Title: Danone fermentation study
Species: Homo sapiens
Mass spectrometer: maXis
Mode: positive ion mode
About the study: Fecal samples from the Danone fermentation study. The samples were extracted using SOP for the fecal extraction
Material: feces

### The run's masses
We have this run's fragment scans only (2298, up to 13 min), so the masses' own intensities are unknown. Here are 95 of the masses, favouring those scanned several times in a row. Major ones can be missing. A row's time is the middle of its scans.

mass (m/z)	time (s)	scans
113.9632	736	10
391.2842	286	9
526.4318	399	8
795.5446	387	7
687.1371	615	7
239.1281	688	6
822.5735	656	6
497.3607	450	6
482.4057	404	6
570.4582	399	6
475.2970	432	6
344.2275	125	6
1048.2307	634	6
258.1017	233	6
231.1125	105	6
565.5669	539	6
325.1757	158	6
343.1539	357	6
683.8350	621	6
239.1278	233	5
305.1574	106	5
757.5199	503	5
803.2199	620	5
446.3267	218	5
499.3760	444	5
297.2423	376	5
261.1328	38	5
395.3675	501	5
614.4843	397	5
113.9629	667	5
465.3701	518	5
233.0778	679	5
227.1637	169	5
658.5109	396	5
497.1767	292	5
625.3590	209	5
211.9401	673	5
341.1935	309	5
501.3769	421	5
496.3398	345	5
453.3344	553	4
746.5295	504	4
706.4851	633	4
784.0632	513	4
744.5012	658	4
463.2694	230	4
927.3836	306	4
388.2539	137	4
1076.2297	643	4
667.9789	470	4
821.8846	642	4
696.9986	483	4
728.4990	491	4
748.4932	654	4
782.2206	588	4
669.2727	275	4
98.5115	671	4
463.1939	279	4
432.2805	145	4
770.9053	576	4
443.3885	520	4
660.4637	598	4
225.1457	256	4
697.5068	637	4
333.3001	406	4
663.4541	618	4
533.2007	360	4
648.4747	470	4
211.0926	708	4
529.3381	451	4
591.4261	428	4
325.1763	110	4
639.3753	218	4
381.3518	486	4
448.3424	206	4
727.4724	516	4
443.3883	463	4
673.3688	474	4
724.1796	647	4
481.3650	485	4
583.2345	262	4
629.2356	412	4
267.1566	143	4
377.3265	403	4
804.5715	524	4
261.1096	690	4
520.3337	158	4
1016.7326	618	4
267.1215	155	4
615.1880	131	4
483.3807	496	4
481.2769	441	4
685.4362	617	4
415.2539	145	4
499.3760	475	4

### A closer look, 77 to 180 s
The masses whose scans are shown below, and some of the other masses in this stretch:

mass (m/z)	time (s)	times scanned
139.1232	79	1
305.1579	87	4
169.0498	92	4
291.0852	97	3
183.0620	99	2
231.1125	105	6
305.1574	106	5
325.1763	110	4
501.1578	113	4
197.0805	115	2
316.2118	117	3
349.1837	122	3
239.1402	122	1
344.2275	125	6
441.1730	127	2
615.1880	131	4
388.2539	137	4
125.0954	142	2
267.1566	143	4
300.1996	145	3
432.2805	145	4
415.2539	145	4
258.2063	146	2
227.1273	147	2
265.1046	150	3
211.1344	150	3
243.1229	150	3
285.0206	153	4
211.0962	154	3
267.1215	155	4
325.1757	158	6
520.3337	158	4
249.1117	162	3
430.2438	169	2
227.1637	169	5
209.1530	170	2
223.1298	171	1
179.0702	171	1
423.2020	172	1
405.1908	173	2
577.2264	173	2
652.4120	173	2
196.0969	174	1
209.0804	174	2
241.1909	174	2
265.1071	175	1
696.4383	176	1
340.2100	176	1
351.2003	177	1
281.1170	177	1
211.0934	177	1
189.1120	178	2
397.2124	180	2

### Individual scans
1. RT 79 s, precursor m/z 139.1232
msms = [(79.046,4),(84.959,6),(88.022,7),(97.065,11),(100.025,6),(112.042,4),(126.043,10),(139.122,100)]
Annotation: Best ion formula, uncertain: C8H15N2+. A better scan would help confirm this.

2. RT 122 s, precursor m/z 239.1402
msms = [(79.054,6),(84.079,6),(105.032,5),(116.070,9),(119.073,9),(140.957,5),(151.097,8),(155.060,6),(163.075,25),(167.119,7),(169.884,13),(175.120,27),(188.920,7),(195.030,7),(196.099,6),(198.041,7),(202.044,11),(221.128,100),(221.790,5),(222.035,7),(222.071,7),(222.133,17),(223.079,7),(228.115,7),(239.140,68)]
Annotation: By mass alone: 116.070 C5H10NO2+, 79.054 C6H7+.

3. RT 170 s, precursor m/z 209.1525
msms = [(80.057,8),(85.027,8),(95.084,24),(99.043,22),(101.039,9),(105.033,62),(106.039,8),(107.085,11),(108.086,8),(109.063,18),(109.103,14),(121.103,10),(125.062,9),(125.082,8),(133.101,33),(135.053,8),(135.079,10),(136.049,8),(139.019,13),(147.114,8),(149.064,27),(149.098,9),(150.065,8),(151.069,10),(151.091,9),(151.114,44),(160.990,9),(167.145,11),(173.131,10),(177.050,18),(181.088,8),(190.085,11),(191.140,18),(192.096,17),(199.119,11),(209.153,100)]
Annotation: Neutral losses: 2 H2O to 173.131. By mass alone: 133.101 C10H13+, 107.085 C8H11+.

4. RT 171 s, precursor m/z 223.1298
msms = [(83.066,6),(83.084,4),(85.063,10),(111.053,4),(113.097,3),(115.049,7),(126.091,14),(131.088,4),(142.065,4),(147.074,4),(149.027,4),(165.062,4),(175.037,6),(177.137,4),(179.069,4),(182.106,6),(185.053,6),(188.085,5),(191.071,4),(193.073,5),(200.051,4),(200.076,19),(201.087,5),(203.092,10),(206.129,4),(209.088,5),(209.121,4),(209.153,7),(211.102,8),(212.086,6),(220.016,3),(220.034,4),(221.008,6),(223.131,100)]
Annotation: Best ion formula, uncertain: C11H20NaO3+. A better scan would help confirm this.

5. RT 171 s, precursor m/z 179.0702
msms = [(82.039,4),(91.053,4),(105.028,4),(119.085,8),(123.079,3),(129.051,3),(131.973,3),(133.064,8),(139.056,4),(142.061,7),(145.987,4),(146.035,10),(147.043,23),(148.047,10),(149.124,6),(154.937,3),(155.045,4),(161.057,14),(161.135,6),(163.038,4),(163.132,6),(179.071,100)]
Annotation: Tentatively Coniferyl aldehyde, COc1cc(C=CC=O)ccc1O or a related isomer (C10H10O3, [M+H]+).

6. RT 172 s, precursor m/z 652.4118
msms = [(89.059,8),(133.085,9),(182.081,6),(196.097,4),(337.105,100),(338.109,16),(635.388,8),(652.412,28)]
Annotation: Best ion formula, uncertain: C28H62NO15+.

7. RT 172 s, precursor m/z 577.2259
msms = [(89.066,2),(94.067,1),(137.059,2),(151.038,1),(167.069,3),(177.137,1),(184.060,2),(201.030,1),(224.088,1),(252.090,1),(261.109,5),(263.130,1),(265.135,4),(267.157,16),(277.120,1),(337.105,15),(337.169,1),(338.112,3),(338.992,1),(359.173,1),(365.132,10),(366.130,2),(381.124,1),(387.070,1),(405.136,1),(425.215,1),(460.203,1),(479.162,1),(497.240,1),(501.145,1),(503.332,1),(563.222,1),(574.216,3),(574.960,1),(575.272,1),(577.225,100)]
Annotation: Best ion formula, uncertain: C27H38NaO12+. A better scan would help confirm this.

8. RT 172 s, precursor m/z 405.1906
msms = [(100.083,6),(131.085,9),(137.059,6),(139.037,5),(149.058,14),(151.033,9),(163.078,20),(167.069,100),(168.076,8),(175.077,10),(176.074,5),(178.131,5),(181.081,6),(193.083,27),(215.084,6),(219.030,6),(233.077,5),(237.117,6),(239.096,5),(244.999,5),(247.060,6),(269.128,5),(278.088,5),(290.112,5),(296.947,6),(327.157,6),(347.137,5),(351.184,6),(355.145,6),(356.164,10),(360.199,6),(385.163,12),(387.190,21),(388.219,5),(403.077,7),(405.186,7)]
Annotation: Ion C22H29O7+, likely [M+H]+ of C22H28O7; structure open.

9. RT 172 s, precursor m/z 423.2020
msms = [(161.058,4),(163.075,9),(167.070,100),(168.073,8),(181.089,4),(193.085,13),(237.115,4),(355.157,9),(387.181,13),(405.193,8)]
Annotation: Tentatively 5,5'-Dimethoxysecoisolariciresinol, COc1cc(CC(CO)C(CO)Cc2cc(OC)c(O)c(OC)c2)cc(OC)c1O (C22H30O8, [M+H]+). Confidence 0.58.
Fragment ions: 163.075 C10H11O2+; 167.070 C9H11O3+; 193.085 C11H13O3+
Ranked candidates for C22H30O8 [M+H]+: 5,5'-Dimethoxysecoisolariciresinol, COc1cc(CC(CO)C(CO)Cc2cc(OC)c(O)c(OC)c2)cc(OC)c1O, p=58%; not listed, p=42%

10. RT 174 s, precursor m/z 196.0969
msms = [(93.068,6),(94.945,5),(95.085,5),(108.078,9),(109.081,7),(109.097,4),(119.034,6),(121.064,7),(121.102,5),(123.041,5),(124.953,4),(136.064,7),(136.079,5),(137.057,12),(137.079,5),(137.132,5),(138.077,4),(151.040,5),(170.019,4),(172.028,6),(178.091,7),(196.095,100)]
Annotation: Best ion formula, uncertain: C10H14NO3+.

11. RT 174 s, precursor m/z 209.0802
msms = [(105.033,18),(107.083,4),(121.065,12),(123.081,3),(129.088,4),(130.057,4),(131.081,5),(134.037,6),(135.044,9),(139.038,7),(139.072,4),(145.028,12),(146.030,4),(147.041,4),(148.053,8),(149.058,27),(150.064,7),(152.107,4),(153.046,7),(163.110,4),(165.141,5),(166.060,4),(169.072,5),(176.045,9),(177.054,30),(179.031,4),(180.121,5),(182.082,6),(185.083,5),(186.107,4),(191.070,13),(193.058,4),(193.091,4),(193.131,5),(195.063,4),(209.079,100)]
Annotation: Neutral losses: H2O to 191.070, CH4O to 177.054, C2H4O2 to 149.058, C3H2O3 to 123.081. By mass alone: 139.038 C7H7O3+, 131.081 C5H11N2O2+.

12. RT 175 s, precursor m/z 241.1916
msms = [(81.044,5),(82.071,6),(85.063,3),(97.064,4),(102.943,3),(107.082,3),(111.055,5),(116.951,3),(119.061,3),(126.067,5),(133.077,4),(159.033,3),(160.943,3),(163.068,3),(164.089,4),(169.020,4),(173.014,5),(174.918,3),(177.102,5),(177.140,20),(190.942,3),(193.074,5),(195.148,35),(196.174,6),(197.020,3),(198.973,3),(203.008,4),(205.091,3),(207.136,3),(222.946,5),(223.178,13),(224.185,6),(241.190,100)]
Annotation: Best ion formula, uncertain: C13H25N2O2+. A better scan would help confirm this.

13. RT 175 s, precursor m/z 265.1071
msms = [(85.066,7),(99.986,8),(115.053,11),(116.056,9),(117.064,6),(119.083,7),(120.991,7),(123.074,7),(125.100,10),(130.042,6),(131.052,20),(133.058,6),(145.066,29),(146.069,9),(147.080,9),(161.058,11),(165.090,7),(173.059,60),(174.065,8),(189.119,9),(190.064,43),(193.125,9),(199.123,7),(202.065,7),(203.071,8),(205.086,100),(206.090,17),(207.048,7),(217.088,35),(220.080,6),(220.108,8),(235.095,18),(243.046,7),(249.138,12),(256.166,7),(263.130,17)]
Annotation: Ion formula C14H17O5+; adduct and structure open.

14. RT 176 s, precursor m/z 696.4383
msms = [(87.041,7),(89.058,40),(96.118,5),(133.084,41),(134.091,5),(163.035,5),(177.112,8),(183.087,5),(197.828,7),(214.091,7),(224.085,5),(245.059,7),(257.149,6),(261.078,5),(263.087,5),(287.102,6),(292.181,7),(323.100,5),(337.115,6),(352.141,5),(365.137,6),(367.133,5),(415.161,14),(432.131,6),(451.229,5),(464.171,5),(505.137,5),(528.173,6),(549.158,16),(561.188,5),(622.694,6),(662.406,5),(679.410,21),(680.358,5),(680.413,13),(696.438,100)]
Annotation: Ion formula C30H66NO16+; adduct and structure open. A better scan would help confirm this.

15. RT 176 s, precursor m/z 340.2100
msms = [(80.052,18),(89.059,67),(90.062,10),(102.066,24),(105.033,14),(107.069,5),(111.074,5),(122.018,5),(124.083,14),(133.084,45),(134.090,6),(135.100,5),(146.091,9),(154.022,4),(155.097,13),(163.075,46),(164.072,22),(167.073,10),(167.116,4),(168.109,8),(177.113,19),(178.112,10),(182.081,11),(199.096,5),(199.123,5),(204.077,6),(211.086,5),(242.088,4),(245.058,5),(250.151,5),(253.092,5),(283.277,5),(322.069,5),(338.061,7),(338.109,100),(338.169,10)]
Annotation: By mass alone: 102.066 C3H8N3O+, 89.059 C4H9O2+.

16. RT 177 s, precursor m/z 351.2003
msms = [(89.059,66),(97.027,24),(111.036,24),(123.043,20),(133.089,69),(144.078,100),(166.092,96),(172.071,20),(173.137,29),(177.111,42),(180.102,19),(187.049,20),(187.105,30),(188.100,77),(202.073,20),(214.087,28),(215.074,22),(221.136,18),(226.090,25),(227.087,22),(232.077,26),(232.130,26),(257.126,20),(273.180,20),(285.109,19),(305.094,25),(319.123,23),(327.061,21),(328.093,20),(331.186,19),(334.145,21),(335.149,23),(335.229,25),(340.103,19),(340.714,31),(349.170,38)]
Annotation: By mass alone: 172.071 C6H10N3O3+, 89.059 C4H9O2+.

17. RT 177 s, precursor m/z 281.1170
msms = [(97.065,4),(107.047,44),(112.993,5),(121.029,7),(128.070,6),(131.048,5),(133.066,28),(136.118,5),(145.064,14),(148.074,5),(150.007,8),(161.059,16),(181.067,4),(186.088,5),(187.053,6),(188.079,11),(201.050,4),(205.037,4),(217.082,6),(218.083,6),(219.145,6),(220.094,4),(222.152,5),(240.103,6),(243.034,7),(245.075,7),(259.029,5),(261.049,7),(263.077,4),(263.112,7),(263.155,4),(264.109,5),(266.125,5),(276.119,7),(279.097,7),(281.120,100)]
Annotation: By mass alone: 145.064 C10H9O+, 128.070 C6H10NO2+, 97.065 C6H9O+.

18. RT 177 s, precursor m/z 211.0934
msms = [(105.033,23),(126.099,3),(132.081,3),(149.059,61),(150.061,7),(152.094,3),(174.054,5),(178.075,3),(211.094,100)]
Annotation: Best ion formula, uncertain: C9H16NaO4+. A better scan would help confirm this.

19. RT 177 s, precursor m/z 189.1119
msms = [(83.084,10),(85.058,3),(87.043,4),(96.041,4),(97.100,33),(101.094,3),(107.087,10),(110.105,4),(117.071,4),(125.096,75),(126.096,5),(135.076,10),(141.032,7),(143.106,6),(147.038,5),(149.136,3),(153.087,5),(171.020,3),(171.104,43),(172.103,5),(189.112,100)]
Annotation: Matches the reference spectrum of Azelaic acid. Formula C9H16O4, ion [M+H]+, structure OC(=O)CCCCCCCC(=O)O. Shorthand FA 9:1;O2. Regioisomers cannot be ruled out by MS2. Class: Lipids and lipid-like molecules > Fatty Acyls.
Fragment ions: 125.096 C8H13O+ (CH2O2 + H2O lost); 143.106 C8H15O2+ (CH2O2 lost); 189.112 C9H17O4+ precursor

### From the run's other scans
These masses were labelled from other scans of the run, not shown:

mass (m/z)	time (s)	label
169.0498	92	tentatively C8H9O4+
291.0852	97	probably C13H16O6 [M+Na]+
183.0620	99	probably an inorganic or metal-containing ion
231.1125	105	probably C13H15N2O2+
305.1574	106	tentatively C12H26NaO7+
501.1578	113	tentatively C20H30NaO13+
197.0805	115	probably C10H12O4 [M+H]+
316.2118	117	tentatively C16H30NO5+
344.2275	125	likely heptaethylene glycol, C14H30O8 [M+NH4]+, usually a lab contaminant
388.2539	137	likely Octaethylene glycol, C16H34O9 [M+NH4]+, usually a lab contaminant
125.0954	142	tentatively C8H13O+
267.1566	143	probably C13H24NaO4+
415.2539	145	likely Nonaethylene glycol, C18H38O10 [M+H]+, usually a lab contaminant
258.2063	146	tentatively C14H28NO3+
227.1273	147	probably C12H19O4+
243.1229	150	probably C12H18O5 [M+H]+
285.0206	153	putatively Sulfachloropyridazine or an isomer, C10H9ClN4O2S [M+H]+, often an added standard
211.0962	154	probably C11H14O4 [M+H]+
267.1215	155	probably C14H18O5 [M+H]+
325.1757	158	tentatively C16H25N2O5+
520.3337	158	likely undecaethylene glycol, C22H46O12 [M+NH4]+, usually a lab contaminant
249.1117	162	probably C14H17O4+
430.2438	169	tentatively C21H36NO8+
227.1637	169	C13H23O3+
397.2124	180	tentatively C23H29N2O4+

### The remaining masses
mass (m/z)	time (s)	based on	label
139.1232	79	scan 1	tentatively C8H15N2+
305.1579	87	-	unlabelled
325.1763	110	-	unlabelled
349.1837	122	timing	probably [M+Na]+ of the molecule that gives 344.2275 (likely heptaethylene glycol), usually a lab contaminant
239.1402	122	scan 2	unlabelled
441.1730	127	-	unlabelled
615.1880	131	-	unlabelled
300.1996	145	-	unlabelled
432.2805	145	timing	probably [M+NH4]+ of the molecule that gives 415.2539 (likely Nonaethylene glycol), usually a lab contaminant
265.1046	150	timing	probably [M+Na]+ of the molecule that gives 243.1229 (C12H18O5)
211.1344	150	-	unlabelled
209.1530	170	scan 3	unlabelled
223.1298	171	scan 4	tentatively C11H20NaO3+
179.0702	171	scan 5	tentatively Coniferyl aldehyde or an isomer, C10H10O3 [M+H]+
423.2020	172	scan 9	tentatively 5,5'-Dimethoxysecoisolariciresinol, C22H30O8 [M+H]+
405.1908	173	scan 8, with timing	probably [M+H-H2O]+ of the molecule that gives 423.2020 (tentatively 5,5'-Dimethoxysecoisolariciresinol)
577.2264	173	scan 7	tentatively C27H38NaO12+
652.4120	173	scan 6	tentatively C28H62NO15+, in a PEG-type series, so probably a contaminant
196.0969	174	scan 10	tentatively C10H14NO3+
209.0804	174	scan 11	unlabelled
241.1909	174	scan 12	tentatively C13H25N2O2+
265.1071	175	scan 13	probably C14H17O5+
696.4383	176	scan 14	probably C30H66NO16+, in a PEG-type series, so probably a contaminant
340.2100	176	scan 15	unlabelled
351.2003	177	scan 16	unlabelled
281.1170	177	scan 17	unlabelled
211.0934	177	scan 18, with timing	probably [M+Na]+ of the molecule that gives 189.1120 (putatively Azelaic acid)
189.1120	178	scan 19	putatively Azelaic acid, C9H16O4 [M+H]+

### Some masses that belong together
- At 125 s, 2 masses probably come from one molecule, likely heptaethylene glycol (C14H30O8), usually a lab contaminant: 344.2275 [M+NH4]+ and 349.1837 [M+Na]+.
- At 145 s, 2 masses probably come from one molecule, likely Nonaethylene glycol (C18H38O10), usually a lab contaminant: 415.2539 [M+H]+ and 432.2805 [M+NH4]+.
- At 150 s, 2 masses probably come from one molecule, C12H18O5: 243.1229 [M+H]+ and 265.1046 [M+Na]+.
- At 172 s, 2 masses probably come from one molecule, tentatively 5,5'-Dimethoxysecoisolariciresinol (C22H30O8): 423.2020 [M+H]+ and 405.1908 [M+H-H2O]+.
- At 178 s, 2 masses probably come from one molecule, putatively Azelaic acid (C9H16O4): 189.1120 [M+H]+ and 211.0934 [M+Na]+.